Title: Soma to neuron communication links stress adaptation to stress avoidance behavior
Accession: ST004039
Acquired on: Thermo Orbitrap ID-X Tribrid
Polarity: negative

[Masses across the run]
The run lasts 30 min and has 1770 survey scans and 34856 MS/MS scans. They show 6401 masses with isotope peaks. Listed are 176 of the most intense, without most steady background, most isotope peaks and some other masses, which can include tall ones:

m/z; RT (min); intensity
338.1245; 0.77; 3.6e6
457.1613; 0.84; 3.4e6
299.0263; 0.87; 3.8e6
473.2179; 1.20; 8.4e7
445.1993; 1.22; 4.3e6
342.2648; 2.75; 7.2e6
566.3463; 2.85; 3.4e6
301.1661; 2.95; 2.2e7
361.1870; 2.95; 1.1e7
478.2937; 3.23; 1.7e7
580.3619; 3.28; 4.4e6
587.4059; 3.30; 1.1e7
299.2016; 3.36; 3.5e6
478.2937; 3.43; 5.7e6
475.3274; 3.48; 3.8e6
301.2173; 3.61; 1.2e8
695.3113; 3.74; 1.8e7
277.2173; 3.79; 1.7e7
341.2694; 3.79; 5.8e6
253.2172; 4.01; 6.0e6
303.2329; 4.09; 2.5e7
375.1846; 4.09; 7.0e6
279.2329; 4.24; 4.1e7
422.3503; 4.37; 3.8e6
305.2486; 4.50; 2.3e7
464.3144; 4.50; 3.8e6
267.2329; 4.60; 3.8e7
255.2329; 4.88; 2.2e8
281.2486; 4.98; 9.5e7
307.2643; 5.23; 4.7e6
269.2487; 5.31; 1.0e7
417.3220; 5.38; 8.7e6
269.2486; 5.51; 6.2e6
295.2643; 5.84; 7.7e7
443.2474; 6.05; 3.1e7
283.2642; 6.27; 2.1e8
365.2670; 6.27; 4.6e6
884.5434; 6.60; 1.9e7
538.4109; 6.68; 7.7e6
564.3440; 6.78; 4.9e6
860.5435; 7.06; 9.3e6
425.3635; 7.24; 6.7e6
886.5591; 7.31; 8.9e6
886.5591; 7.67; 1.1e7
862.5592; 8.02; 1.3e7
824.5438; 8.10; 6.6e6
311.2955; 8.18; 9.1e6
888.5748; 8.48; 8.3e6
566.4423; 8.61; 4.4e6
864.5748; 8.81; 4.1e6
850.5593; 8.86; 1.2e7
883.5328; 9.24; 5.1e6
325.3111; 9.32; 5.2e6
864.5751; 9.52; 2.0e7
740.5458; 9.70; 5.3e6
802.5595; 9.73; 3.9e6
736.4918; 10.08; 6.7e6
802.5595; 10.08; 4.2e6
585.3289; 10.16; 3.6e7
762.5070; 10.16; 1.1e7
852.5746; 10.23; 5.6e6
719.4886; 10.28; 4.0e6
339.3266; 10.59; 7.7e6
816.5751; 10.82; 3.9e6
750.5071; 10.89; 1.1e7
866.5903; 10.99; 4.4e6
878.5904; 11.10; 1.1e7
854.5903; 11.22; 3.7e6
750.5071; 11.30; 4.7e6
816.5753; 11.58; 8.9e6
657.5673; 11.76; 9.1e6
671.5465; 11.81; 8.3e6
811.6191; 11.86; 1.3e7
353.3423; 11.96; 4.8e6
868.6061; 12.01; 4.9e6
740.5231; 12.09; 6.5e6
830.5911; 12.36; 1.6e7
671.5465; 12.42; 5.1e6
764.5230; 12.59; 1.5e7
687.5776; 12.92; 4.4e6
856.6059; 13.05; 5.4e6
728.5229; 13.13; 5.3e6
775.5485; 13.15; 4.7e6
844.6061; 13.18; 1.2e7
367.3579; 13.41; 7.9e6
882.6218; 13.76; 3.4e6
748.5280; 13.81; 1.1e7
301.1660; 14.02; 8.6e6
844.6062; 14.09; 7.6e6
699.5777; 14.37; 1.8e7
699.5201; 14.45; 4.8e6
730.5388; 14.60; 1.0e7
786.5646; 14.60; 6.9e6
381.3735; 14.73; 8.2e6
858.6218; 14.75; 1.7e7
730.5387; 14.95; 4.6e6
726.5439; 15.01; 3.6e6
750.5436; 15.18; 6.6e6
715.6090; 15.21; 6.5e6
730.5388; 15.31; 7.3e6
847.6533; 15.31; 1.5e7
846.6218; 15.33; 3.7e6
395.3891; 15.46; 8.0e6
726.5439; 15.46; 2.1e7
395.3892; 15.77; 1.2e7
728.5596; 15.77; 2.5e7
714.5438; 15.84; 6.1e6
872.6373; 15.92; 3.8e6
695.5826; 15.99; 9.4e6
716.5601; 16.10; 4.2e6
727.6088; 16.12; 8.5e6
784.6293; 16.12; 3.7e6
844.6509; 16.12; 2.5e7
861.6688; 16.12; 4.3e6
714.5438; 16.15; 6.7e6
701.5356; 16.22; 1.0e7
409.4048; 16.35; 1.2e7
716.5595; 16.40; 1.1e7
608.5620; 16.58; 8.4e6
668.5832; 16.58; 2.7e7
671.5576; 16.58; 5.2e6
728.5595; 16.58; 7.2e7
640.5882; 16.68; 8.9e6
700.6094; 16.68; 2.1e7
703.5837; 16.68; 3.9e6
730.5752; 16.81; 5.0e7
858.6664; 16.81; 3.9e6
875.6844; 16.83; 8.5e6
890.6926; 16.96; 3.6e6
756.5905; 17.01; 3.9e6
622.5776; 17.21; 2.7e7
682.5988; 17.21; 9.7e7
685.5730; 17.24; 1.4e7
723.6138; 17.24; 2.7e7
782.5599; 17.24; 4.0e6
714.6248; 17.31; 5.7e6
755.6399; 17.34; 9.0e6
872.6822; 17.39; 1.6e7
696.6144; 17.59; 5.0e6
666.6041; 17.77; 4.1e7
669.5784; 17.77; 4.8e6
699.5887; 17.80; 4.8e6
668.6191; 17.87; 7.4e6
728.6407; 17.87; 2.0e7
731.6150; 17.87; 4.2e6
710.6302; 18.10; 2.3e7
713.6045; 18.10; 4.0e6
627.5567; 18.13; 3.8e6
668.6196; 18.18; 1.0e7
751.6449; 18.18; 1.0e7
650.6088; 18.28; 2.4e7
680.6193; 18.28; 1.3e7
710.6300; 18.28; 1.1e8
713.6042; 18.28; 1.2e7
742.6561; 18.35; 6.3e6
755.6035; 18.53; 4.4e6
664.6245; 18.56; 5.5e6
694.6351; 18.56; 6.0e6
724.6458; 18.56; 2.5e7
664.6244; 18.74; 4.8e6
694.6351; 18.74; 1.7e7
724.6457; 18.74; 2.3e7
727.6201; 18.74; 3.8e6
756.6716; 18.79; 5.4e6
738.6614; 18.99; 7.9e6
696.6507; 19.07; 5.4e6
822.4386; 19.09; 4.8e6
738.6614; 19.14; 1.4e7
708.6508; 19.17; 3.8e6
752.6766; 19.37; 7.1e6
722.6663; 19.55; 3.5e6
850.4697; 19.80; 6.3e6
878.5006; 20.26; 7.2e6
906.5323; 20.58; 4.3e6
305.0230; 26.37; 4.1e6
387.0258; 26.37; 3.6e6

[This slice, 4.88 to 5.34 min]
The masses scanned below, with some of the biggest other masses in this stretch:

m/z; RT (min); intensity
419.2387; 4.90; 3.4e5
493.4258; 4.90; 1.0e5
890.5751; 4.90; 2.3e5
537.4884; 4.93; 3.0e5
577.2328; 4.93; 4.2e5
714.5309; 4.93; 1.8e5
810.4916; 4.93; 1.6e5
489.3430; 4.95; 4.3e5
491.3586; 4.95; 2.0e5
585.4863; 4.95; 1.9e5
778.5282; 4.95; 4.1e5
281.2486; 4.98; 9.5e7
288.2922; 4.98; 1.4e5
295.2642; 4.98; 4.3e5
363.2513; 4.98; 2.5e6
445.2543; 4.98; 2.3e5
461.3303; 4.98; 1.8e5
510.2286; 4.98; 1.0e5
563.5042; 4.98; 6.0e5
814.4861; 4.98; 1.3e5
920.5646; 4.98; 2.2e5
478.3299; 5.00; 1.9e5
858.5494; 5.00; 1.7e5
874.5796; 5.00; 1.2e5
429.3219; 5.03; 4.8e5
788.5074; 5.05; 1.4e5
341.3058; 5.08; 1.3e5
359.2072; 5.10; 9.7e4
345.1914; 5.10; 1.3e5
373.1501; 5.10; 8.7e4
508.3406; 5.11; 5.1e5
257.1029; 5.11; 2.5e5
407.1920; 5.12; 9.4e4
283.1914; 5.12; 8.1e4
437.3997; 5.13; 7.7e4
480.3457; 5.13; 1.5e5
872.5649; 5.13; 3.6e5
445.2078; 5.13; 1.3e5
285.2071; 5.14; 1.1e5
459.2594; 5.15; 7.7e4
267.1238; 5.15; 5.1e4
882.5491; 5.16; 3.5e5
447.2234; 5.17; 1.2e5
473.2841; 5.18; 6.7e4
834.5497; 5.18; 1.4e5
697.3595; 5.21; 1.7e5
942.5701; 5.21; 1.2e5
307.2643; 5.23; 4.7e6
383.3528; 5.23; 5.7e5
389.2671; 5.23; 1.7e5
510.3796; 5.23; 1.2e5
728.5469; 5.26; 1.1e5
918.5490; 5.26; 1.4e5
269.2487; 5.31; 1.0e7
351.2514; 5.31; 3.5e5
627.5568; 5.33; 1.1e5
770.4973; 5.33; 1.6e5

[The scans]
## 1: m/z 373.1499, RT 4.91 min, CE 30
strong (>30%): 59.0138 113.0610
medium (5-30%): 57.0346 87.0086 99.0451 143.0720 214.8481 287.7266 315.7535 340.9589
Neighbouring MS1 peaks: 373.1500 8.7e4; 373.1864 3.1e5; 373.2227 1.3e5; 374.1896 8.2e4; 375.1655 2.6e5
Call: The ion is C17H25O9-. This scan alone may not settle the call. The spectrum may be mixed.
Peak assignments:
  57.0346: C3H5O-
  59.0138: C2H3O2-
  87.0086: C3H3O3-
  99.0451: C5H7O2-
  113.0610: C6H9O2-
  143.0720: C7H11O3-

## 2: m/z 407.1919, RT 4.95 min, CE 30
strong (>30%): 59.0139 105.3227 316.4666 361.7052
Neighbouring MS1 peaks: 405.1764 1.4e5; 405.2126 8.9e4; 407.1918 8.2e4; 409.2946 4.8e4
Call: Tentative composition C18H31O10-. This scan alone may not settle the call. Much of the strong signal is not assigned to this ion.

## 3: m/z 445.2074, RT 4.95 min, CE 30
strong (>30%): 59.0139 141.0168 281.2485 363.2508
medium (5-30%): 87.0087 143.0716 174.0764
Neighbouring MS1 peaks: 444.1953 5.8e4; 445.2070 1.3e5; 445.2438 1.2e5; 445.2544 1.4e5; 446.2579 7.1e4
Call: Tentative composition C21H33O10-. Another ion of the same compound would help confirm this. The spectrum may be mixed.
Peak assignments:
  59.0139: C2H3O2-
  87.0087: C3H3O3-
  143.0716: C7H11O3-

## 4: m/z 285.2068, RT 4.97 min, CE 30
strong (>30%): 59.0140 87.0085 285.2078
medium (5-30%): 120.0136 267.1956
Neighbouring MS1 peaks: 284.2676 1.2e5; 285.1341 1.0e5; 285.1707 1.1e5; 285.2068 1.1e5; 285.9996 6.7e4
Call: The ion is C16H29O4-.
Peak assignments:
  59.0140: C2H3O2-
  87.0085: C3H3O3-
  267.1956: C16H27O3- loss of H2O
  285.2078: C16H29O4- precursor

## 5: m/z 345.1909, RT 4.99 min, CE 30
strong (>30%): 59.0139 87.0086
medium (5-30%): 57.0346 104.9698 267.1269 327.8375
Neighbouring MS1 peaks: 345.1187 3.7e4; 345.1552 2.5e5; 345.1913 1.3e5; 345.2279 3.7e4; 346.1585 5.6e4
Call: The ion is C17H29O7-.
Peak assignments:
  57.0346: C3H5O-
  59.0139: C2H3O2-
  87.0086: C3H3O3-

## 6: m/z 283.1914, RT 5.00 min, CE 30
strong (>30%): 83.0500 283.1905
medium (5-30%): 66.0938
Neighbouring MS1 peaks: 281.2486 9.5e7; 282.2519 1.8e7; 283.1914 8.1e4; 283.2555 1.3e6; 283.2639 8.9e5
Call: The ion is C16H27O4-. This scan alone may not settle the call. The spectrum may be mixed.
Peak assignments:
  83.0500: C5H7O-
  283.1905: C16H27O4- precursor
Possible structures for C16H28O4 [M-H]- (probability):
  Koninginin A, CCCCCCC1OC23OC1CCC2C(O)CCC3O (22%)
  something else (78%)

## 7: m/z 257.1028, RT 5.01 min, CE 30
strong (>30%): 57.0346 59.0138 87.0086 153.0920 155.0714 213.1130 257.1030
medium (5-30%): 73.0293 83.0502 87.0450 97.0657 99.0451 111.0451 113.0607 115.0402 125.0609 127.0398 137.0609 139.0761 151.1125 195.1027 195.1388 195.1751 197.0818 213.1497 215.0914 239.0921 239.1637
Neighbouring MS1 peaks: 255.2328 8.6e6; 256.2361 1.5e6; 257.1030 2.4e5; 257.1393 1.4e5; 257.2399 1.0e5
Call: The ion is C12H17O6-.
Peak assignments:
  57.0346: C3H5O-
  59.0138: C2H3O2-
  73.0293: C3H5O2-
  83.0502: C5H7O-
  87.0086: C3H3O3-
  87.0450: C4H7O2-
  97.0657: C6H9O-
  99.0451: C5H7O2-
  111.0451: C6H7O2-
  113.0607: C6H9O2-
  115.0402: C5H7O3-
  125.0609: C7H9O2-
  127.0398: C6H7O3-
  137.0609: C8H9O2-
  139.0761: C8H11O2-
  151.1125: C10H15O-
  153.0920: C9H13O2-
  155.0714: C8H11O3-
  195.1027: C11H15O3- loss of CH2O3
  197.0818: C10H13O4- loss of C2H4O2
  213.1130: C11H17O4- loss of CO2
  239.0921: C12H15O5- loss of H2O
  257.1030: C12H17O6- precursor

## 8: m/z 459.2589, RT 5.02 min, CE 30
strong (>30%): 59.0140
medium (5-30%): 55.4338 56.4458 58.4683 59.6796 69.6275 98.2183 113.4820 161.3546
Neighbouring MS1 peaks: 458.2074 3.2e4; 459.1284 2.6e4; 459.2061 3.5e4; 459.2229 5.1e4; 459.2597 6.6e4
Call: Tentative composition C23H39O9-. This scan alone may not settle the call. Much of the strong signal is not assigned to this ion. The spectrum may be mixed.

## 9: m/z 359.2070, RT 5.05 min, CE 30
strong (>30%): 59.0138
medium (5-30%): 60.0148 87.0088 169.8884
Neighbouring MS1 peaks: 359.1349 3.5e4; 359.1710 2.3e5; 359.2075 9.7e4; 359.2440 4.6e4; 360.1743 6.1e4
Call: The ion is C18H31O7-.
Peak assignments:
  59.0138: C2H3O2-
  87.0088: C3H3O3-

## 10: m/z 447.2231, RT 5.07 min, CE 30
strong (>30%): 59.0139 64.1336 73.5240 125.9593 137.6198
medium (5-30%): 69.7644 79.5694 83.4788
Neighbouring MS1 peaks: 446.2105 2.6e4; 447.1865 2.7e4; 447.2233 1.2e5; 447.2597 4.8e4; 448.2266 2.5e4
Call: The ion is C21H35O10-. This scan alone may not settle the call. Much of the strong signal is not assigned to this ion.

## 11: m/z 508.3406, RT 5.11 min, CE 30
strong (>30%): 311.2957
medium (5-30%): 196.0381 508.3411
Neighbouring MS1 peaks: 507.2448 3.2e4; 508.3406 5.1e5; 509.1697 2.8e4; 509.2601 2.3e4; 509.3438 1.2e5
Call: Level 3: LPE 20:0 | C25H52NO7P | [M-H]-.
Peak assignments:
  196.0381: C5H11NO5P-
  311.2957: C20H39O2-
  508.3411: C25H51NO7P- precursor

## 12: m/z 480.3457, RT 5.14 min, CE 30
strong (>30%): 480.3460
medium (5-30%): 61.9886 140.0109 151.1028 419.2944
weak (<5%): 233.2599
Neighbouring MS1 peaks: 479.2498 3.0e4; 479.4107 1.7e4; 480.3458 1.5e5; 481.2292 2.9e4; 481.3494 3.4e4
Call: Tentative composition C24H51NO6P-. This scan alone may not settle the call.
Peak assignments:
  140.0109: C2H7NO4P-
  419.2944: C22H44O5P- loss of C2H7NO
  480.3460: C24H51NO6P- precursor

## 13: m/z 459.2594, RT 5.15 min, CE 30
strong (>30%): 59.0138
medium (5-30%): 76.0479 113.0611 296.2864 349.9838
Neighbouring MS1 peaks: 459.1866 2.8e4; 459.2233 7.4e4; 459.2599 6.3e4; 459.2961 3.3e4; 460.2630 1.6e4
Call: The ion is C23H39O9-.
Peak assignments:
  59.0138: C2H3O2-
  113.0611: C6H9O2-

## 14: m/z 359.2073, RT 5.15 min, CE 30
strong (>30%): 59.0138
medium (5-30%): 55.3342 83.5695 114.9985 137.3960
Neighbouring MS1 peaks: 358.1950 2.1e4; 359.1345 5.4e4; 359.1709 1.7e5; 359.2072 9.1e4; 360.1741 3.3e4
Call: The ion is C18H31O7-. This scan alone may not settle the call. The spectrum may be mixed.
Peak assignments:
  59.0138: C2H3O2-

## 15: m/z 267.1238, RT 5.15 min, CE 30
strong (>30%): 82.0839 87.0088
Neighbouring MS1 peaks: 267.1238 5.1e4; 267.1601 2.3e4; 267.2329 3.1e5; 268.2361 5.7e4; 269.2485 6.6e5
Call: Tentative composition C14H19O5-. The spectrum may be mixed.
Peak assignments:
  87.0088: C3H3O3-

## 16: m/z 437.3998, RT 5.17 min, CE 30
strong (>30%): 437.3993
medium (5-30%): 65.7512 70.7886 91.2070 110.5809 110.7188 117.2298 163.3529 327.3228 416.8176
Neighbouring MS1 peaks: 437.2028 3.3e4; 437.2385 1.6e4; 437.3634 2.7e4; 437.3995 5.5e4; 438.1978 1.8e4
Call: Tentative composition C28H53O3-. Another ion of the same compound would help confirm this. Much of the strong signal is not assigned to this ion. The spectrum may be mixed.

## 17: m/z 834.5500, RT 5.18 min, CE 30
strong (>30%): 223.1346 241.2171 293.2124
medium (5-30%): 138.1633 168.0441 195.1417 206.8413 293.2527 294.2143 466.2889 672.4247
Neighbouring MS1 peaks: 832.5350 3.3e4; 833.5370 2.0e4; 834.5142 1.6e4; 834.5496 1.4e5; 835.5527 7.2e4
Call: Tentative composition C43H81NO12P-.
Peak assignments:
  168.0441: C4H11NO4P-
  223.1346: C13H19O3-
  241.2171: C15H29O2-
  293.2124: C18H29O3-
  672.4247: C35H63NO9P-

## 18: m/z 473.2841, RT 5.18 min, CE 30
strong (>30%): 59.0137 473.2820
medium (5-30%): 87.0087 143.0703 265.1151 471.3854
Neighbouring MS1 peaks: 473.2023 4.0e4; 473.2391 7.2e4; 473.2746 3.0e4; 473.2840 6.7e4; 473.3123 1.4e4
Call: No confident match or formula. The spectrum may be mixed.

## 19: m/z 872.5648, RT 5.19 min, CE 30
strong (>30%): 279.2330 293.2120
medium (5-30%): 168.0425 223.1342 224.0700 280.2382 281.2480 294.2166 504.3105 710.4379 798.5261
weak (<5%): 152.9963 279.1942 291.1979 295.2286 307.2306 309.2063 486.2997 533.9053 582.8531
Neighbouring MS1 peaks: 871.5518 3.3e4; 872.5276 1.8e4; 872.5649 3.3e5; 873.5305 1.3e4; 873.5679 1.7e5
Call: Tentative composition C46H83NO12P-. Class: Glycerophospholipids.
Peak assignments:
  168.0425: C4H11NO4P-
  223.1342: C13H19O3-
  224.0700: C7H15NO5P-
  279.2330: C18H31O2-
  281.2480: C18H33O2-
  293.2120: C18H29O3-
  295.2286: C18H31O3-
  504.3105: C25H47NO7P-

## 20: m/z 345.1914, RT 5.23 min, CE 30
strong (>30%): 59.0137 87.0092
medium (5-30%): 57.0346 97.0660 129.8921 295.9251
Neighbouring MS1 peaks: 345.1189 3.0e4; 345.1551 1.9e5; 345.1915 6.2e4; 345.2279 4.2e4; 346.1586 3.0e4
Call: The ion is C17H29O7-.
Peak assignments:
  57.0346: C3H5O-
  59.0137: C2H3O2-
  87.0092: C3H3O3-
  97.0660: C6H9O-

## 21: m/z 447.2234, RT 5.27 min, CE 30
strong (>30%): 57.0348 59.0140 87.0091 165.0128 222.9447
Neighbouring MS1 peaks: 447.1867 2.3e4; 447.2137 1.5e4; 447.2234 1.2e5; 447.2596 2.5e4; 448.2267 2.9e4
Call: The ion is C21H35O10-. Class: Prenol lipids.
Peak assignments:
  57.0348: C3H5O-
  59.0140: C2H3O2-
  87.0091: C3H3O3-

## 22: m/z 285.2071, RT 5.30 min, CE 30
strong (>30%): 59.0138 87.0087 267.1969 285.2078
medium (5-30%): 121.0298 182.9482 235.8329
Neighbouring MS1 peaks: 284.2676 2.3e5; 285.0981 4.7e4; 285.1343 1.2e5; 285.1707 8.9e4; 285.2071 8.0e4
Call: The ion is C16H29O4-.
Peak assignments:
  59.0138: C2H3O2-
  87.0087: C3H3O3-
  121.0298: C7H5O2-
  267.1969: C16H27O3- loss of H2O
  285.2078: C16H29O4- precursor

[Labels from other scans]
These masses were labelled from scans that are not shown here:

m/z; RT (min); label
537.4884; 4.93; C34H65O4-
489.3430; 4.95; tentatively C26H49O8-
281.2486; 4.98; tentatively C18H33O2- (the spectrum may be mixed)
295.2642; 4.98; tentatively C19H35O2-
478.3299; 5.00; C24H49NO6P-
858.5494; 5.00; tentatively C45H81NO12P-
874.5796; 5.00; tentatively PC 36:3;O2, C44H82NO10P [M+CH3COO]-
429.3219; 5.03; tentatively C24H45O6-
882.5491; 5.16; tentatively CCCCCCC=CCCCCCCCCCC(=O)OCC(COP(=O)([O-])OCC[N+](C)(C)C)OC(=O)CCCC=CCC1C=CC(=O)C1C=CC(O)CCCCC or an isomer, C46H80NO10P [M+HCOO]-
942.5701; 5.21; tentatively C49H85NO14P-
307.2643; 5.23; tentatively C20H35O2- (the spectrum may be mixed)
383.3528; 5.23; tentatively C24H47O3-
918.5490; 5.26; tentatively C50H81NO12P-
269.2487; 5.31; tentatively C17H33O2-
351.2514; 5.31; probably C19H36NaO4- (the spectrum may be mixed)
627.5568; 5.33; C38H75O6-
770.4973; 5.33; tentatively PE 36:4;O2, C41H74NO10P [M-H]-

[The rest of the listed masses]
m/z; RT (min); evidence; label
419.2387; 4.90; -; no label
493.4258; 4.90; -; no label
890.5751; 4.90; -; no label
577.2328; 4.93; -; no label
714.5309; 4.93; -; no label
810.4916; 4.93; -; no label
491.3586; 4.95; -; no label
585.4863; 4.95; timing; probably [2M+Na-2H]- of the molecule that gives 281.2486 (tentatively C18H34O2)
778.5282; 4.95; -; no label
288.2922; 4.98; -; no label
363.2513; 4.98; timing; probably [M-H+CH3COONa]- of the molecule that gives 281.2486 (tentatively C18H34O2)
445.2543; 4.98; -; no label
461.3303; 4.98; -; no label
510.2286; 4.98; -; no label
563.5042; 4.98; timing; probably [2M-H]- of the molecule that gives 281.2486 (tentatively C18H34O2)
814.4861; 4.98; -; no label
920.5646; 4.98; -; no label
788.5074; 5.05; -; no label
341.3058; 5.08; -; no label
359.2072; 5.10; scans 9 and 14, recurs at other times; C18H31O7- (perhaps background, or a peak's tail)
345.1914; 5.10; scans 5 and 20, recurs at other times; C17H29O7- (perhaps background, or a peak's tail)
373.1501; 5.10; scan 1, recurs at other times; probably C17H25O9- (the spectrum may be mixed) (perhaps background, or a peak's tail)
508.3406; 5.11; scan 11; LPE 20:0, C25H52NO7P [M-H]-
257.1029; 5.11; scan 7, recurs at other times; C12H17O6- (perhaps background, or a peak's tail)
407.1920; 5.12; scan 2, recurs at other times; tentatively C18H31O10- (the spectrum may be mixed) (perhaps background, or a peak's tail)
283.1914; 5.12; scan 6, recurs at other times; probably C16H27O4- (the spectrum may be mixed) (perhaps background, or a peak's tail)
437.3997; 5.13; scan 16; tentatively C28H53O3- (the spectrum may be mixed)
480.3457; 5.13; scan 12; tentatively C24H51NO6P-
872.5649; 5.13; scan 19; tentatively C46H83NO12P-
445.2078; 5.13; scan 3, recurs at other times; tentatively C21H33O10- (the spectrum may be mixed) (perhaps background, or a peak's tail)
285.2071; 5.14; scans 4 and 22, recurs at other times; C16H29O4- (perhaps background, or a peak's tail)
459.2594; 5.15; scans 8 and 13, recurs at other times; tentatively C23H39O9- (the spectrum may be mixed) (perhaps background, or a peak's tail)
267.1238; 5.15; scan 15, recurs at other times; tentatively C14H19O5- (the spectrum may be mixed) (perhaps background, or a peak's tail)
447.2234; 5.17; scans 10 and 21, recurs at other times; probably C21H35O10- (the spectrum may be mixed) (perhaps background, or a peak's tail)
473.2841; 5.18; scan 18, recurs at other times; no label (perhaps background, or a peak's tail)
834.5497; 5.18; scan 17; tentatively C43H81NO12P-
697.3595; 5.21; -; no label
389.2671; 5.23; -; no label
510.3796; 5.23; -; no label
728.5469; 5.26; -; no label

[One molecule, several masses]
- At 4.98 min, 4 masses probably come from one molecule, C18H34O2: 281.2486 [M-H]-, 363.2513 [M-H+CH3COONa]-, 563.5042 [2M-H]- and 585.4863 [2M+Na-2H]-.